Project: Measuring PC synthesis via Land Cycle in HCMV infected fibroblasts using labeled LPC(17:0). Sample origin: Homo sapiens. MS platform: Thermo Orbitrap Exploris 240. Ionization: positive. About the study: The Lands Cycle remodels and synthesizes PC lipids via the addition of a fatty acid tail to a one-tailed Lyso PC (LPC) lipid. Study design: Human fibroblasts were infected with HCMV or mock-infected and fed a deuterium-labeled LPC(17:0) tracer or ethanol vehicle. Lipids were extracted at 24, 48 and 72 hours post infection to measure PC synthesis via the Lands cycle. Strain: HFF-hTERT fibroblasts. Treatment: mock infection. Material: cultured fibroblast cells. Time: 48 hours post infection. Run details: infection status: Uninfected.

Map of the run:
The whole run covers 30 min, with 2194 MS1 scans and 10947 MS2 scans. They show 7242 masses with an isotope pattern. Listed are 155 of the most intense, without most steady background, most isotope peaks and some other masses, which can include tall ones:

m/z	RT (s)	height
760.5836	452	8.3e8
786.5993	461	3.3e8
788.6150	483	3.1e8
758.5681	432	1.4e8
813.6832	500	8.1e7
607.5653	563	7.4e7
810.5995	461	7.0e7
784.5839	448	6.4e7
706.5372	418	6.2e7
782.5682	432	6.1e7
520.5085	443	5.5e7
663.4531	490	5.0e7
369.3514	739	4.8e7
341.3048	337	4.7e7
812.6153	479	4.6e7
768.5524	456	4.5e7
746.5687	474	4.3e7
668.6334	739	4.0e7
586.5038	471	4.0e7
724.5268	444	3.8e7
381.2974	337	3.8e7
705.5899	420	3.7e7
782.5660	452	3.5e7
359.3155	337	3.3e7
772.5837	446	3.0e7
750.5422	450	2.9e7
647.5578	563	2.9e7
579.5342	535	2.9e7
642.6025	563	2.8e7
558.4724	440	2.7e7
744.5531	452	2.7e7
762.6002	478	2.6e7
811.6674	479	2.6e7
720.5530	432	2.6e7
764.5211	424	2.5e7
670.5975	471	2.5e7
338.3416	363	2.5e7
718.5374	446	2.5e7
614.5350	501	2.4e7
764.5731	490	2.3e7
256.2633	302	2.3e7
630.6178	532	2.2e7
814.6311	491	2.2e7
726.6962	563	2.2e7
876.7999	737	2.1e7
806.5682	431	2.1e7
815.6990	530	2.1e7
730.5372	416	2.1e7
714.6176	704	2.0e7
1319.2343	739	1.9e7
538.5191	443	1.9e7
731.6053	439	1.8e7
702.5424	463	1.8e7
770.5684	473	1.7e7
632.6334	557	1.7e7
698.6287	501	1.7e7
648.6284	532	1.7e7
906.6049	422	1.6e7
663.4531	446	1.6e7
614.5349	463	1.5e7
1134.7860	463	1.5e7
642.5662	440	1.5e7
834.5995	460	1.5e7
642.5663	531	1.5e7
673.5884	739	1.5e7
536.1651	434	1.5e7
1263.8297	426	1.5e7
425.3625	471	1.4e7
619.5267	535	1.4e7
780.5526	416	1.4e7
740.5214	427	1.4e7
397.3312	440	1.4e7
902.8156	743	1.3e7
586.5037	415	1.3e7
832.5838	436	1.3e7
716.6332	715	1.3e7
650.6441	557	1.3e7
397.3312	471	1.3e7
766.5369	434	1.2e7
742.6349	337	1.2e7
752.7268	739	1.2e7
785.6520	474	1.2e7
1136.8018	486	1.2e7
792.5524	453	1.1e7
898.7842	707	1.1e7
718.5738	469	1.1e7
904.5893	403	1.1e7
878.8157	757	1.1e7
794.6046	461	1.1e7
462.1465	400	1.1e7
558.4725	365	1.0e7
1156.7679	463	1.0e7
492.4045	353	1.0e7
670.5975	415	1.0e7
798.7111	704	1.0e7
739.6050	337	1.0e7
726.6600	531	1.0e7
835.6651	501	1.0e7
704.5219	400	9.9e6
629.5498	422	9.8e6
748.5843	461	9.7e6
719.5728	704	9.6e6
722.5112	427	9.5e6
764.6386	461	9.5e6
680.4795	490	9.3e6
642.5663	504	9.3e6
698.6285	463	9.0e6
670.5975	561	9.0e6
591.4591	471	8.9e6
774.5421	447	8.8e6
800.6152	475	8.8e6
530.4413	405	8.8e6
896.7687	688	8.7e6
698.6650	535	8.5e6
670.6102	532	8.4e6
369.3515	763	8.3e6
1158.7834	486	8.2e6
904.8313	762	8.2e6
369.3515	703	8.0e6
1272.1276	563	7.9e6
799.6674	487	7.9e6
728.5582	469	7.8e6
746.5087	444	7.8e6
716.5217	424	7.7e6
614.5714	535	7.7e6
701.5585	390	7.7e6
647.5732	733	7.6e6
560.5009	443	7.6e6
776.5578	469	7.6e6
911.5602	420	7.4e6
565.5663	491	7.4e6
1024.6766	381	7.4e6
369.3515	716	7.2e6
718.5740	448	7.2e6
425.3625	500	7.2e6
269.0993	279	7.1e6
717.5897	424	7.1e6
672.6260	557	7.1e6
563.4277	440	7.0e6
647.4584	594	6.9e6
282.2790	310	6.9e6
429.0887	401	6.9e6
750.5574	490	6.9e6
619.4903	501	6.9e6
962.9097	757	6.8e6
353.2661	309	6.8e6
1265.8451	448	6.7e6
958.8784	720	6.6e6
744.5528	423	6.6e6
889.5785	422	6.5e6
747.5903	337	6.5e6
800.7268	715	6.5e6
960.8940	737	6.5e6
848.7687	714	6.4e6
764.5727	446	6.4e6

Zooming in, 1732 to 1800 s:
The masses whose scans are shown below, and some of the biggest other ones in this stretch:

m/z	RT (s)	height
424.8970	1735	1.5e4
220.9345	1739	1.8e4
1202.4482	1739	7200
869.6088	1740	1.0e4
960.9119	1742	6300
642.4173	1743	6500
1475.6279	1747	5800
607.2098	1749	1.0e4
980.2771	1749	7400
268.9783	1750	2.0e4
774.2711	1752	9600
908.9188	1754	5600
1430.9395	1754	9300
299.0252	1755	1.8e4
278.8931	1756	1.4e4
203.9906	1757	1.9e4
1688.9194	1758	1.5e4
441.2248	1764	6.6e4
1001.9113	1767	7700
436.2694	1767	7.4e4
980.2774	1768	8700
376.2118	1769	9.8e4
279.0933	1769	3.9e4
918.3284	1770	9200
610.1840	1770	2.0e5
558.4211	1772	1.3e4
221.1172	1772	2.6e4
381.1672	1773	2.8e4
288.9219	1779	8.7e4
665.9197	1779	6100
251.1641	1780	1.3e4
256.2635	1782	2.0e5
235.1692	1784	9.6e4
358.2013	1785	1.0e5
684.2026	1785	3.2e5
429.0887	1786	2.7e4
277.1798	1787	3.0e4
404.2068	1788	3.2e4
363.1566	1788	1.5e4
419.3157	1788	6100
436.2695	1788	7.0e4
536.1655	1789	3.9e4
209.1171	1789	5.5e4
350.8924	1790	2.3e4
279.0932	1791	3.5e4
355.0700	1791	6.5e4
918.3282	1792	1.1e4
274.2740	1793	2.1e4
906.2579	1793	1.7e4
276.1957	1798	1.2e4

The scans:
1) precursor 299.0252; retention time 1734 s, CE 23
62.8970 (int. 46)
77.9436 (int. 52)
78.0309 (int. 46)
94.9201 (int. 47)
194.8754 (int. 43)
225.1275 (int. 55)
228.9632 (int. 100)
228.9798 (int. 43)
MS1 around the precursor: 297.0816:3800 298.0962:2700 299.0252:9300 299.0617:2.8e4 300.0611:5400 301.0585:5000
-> Reads as inorganic or metal-containing ion. (p = 0.65) The spectrum may be mixed.

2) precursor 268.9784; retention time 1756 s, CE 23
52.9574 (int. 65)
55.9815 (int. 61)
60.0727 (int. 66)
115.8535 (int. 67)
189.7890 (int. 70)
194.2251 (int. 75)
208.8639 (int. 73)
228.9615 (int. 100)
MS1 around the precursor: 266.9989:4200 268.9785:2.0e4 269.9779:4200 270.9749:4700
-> Reads as inorganic or metal-containing ion. (p = 0.65)

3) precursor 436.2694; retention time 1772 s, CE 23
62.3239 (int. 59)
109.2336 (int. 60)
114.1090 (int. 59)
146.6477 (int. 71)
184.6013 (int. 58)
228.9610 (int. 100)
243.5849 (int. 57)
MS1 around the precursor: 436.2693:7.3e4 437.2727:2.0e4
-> Ion formula probably C24H38NO6+. Another ion of the same compound would help confirm this. Some main peaks are unassigned, so the spectrum may be mixed.

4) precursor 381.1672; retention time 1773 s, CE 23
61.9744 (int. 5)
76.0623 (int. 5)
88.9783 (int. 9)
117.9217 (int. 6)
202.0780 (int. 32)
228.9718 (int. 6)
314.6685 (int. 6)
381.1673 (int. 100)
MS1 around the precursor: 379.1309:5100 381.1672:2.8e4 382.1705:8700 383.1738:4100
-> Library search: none. Formula candidates: C16H30O8P+ 0.24.

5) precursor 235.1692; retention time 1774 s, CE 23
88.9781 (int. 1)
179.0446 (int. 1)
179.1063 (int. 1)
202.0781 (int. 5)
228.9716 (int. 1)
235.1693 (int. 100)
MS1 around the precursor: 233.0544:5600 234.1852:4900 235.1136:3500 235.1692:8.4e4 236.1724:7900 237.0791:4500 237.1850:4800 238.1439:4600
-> Ion formula probably C15H23O2+.

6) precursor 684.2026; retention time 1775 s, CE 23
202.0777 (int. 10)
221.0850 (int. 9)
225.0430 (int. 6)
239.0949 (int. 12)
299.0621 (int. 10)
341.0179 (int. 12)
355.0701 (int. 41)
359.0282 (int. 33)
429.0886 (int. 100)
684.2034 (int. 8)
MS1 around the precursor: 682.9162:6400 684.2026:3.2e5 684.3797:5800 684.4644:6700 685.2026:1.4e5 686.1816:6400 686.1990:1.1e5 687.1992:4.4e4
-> Reads as siloxane background ion. (p = 0.95)

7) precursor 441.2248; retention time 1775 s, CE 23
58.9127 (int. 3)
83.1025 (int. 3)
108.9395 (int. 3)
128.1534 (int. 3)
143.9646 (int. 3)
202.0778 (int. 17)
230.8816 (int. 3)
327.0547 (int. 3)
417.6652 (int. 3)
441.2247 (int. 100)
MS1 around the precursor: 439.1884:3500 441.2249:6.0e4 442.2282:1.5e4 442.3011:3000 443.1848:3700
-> Ion formula probably C24H34NaO6+. This scan alone may not settle the call.

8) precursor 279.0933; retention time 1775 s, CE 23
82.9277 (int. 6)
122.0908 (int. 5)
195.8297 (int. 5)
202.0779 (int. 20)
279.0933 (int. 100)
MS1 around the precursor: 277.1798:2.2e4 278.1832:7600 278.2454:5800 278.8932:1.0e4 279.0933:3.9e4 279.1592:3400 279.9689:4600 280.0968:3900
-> Ion formula probably C18H16OP+.

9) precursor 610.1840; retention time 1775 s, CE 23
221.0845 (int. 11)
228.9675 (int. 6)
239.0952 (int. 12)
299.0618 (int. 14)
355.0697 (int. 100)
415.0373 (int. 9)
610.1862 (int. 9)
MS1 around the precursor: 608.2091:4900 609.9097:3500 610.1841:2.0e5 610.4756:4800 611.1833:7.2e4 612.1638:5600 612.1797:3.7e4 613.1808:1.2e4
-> Reads as siloxane background ion. (p = 0.95)

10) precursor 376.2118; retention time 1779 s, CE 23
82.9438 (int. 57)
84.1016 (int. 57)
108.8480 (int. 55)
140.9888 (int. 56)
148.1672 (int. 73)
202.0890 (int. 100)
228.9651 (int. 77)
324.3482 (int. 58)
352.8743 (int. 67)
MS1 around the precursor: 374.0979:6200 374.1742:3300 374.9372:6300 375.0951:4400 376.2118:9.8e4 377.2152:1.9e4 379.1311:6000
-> Ion formula probably C21H30NO5+. Another ion of the same compound would help confirm this. Some main peaks are unassigned, so the spectrum may be mixed.

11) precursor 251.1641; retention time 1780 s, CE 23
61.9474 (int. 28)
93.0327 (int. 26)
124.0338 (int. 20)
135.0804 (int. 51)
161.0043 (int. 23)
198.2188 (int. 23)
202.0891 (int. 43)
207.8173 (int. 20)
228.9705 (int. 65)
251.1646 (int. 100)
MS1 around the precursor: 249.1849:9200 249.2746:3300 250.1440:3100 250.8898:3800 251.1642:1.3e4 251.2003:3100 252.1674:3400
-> Composition C15H23O3+; not identified further. This scan alone may not settle the call.

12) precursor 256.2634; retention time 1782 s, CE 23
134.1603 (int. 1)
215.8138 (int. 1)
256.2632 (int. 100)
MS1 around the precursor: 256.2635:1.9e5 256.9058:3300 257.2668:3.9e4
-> Composition C16H34NO+; not identified further. This scan alone may not settle the call.

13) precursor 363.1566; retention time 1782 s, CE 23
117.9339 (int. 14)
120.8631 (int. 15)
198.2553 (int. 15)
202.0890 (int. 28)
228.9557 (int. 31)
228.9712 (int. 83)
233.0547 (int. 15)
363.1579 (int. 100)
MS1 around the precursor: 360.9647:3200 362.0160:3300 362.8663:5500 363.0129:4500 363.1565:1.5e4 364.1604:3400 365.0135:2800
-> Ion formula probably C21H24NaO4+. Another ion of the same compound would help confirm this. Some main peaks are unassigned, so the spectrum may be mixed.

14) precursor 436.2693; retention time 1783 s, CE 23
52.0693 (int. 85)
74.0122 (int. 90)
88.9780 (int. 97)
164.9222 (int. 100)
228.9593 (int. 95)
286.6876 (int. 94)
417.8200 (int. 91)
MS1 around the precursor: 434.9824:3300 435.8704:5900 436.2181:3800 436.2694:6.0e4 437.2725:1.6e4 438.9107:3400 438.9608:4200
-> Ion formula probably C24H38NO6+. This scan alone may not settle the call. Some main peaks are unassigned, so the spectrum may be mixed.

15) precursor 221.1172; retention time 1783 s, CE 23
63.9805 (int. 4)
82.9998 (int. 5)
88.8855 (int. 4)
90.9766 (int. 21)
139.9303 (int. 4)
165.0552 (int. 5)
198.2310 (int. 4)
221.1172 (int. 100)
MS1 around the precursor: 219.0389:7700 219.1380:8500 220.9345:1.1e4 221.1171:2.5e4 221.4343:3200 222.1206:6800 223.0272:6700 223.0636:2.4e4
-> Ion formula probably C13H17O3+. Possibly formed in the source.

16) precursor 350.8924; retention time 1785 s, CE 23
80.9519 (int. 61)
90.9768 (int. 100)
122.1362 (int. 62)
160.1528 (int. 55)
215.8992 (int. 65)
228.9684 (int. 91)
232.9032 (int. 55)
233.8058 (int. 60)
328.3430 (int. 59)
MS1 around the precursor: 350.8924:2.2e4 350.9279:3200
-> Reads as inorganic or metal-containing ion. (p = 0.65)

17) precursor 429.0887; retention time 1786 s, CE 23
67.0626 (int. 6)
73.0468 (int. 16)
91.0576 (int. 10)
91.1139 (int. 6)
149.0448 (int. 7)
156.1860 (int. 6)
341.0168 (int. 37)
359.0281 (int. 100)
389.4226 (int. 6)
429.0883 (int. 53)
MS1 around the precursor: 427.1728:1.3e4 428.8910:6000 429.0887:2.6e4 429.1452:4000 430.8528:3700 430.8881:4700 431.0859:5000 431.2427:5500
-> Reads as siloxane background ion. (p = 0.95)

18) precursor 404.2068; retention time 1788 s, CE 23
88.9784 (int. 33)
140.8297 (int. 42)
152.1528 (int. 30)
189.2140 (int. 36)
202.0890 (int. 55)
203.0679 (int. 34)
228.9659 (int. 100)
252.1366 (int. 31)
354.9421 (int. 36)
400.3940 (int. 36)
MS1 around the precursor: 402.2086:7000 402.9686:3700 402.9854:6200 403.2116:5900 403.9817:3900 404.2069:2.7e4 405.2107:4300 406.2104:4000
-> Ion formula probably C22H30NO6+. This scan alone may not settle the call. Some main peaks are unassigned, so the spectrum may be mixed.

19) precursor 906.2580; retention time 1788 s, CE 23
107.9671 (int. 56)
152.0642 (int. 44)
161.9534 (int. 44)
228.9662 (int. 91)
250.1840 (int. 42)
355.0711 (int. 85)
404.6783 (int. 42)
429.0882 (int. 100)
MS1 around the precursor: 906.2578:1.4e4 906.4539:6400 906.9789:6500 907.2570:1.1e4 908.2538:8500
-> Reads as siloxane background ion. This scan alone may not settle the call. (p = 0.93)

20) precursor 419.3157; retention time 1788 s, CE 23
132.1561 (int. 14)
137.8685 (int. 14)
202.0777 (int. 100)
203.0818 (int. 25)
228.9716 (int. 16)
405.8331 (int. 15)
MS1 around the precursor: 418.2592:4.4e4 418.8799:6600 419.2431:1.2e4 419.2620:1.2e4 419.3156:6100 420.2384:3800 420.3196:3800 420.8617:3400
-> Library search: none. Formula: undetermined. The spectrum may be mixed.

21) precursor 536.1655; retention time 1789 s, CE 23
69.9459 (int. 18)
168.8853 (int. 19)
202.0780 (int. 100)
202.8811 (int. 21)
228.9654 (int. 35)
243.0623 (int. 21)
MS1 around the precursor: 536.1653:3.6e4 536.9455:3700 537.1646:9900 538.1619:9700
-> Reads as siloxane background ion. This scan alone may not settle the call. (p = 0.93)

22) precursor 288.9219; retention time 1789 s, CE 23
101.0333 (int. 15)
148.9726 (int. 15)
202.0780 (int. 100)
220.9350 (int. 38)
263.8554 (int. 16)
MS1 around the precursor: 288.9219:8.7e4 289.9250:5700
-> Reads as inorganic or metal-containing ion. This scan alone may not settle the call. (p = 0.78)

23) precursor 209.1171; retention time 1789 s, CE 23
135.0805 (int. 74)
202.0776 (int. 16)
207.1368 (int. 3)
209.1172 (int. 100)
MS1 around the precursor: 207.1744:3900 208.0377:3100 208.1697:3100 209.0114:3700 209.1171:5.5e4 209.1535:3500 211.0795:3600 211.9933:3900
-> Ion formula probably C12H17O3+. (p = 0.86).
Peaks:
- 209.1172 C12H17O3+ precursor
- 135.0805 C9H11O+
Chance of each structure for C12H16O3 [M+H]+:
- ethyl 2-(4-methoxyphenyl)propanoate, CCOC(=O)C(C)c1ccc(OC)cc1 (11%)
- not listed (89%)

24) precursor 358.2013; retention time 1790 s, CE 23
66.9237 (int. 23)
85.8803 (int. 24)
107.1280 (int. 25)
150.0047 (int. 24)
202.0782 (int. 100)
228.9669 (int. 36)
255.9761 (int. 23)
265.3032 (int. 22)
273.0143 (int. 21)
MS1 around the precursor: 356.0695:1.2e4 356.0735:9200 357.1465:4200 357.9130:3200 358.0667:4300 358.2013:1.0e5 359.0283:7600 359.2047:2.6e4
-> Composition C21H28NO4+; not identified further. This scan alone may not settle the call. Some main peaks are unassigned, so the spectrum may be mixed.

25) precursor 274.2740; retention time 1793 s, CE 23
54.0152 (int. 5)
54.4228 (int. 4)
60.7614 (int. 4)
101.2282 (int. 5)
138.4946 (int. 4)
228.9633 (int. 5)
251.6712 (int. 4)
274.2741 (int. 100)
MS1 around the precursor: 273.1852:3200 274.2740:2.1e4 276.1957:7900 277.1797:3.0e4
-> Ion formula probably C16H36NO2+. This scan alone may not settle the call.

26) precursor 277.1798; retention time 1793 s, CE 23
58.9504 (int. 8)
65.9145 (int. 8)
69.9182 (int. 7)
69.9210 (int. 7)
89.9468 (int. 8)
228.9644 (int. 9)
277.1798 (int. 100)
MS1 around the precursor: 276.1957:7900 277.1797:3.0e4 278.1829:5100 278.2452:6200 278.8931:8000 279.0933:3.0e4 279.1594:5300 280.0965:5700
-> Ion formula probably C17H25O3+. This scan alone may not settle the call.

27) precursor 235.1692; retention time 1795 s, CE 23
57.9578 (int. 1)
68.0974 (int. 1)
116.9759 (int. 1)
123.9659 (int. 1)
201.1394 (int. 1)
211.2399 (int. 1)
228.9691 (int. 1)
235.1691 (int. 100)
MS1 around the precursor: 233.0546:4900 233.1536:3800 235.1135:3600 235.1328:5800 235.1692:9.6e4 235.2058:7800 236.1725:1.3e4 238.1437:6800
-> Ion formula probably C15H23O2+. This scan alone may not settle the call.

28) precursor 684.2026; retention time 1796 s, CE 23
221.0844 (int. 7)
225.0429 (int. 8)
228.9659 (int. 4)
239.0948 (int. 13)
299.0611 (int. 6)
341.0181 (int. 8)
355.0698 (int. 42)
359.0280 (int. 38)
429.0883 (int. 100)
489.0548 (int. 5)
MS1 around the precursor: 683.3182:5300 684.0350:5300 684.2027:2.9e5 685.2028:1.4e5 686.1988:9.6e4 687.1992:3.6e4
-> Reads as siloxane background ion. (p = 0.95)

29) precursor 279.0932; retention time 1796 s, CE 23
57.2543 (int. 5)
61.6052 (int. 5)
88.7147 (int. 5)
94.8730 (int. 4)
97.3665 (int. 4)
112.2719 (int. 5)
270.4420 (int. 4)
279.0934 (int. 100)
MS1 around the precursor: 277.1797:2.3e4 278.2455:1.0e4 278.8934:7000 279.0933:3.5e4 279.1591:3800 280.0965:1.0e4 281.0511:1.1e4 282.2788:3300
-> Ion formula probably C18H16OP+. This scan alone may not settle the call.

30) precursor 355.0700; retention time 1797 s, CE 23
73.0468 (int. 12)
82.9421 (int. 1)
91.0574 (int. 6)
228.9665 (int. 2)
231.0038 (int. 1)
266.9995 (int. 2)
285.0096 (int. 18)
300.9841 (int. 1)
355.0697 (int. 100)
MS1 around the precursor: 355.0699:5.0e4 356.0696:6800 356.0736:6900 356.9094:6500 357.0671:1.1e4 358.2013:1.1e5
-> Reads as siloxane background ion. (p = 0.95)

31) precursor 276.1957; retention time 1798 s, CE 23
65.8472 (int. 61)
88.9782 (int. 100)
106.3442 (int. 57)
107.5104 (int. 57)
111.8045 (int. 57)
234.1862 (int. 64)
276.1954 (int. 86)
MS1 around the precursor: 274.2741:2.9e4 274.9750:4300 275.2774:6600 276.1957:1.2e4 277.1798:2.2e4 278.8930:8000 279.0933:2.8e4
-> Ion formula probably C17H26NO2+. This scan alone may not settle the call. Some main peaks are unassigned, so the spectrum may be mixed.

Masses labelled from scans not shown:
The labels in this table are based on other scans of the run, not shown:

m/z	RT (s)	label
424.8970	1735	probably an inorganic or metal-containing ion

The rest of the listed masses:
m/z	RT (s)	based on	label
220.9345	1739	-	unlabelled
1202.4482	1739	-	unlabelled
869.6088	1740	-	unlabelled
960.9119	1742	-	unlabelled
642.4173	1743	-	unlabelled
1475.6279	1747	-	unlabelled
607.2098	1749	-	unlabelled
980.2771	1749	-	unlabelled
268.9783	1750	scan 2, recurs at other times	probably an inorganic or metal-containing ion (perhaps background, or a peak's tail)
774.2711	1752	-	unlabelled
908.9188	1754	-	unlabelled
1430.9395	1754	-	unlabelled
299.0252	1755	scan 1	probably an inorganic or metal-containing ion
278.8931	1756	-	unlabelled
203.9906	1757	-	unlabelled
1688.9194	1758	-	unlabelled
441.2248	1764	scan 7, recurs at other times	tentatively C24H34NaO6+ (perhaps background, or a peak's tail)
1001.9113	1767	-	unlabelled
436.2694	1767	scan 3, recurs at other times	tentatively C24H38NO6+ (the spectrum may be mixed) (perhaps background, or a peak's tail)
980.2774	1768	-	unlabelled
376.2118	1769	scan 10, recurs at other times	tentatively C21H30NO5+ (the spectrum may be mixed) (perhaps background, or a peak's tail)
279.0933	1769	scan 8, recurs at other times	tentatively C18H16OP+ (perhaps background, or a peak's tail)
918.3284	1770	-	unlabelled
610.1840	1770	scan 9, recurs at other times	probably a siloxane background ion (perhaps background, or a peak's tail)
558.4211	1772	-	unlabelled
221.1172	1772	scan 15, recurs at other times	tentatively C13H17O3+ (perhaps background, or a peak's tail)
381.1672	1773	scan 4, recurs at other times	unlabelled (perhaps background, or a peak's tail)
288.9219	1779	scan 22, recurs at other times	probably an inorganic or metal-containing ion (perhaps background, or a peak's tail)
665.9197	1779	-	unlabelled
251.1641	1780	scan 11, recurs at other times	probably C15H23O3+ (perhaps background, or a peak's tail)
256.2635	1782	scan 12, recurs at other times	probably C16H34NO+ (perhaps background, or a peak's tail)
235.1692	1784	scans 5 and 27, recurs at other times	tentatively C15H23O2+ (perhaps background, or a peak's tail)
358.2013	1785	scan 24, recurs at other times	probably C21H28NO4+ (the spectrum may be mixed) (perhaps background, or a peak's tail)
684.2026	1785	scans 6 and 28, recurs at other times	probably a siloxane background ion (perhaps background, or a peak's tail)
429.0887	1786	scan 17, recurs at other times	probably a siloxane background ion (perhaps background, or a peak's tail)
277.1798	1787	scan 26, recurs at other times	tentatively C17H25O3+ (perhaps background, or a peak's tail)
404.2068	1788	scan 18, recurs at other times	tentatively C22H30NO6+ (the spectrum may be mixed) (perhaps background, or a peak's tail)
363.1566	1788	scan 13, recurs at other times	tentatively C21H24NaO4+ (the spectrum may be mixed) (perhaps background, or a peak's tail)
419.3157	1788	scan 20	unlabelled
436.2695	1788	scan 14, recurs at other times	tentatively C24H38NO6+ (the spectrum may be mixed) (perhaps background, or a peak's tail)
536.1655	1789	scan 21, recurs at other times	probably a siloxane background ion (perhaps background, or a peak's tail)
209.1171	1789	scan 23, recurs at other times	tentatively C12H17O3+ (perhaps background, or a peak's tail)
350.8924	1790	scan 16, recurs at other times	probably an inorganic or metal-containing ion (perhaps background, or a peak's tail)
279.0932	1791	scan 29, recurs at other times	tentatively C18H16OP+ (perhaps background, or a peak's tail)
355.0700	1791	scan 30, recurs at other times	probably a siloxane background ion (perhaps background, or a peak's tail)
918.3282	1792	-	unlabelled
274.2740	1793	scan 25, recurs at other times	tentatively C16H36NO2+ (perhaps background, or a peak's tail)
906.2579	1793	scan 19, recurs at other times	probably a siloxane background ion (perhaps background, or a peak's tail)
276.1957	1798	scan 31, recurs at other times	tentatively C17H26NO2+ (the spectrum may be mixed) (perhaps background, or a peak's tail)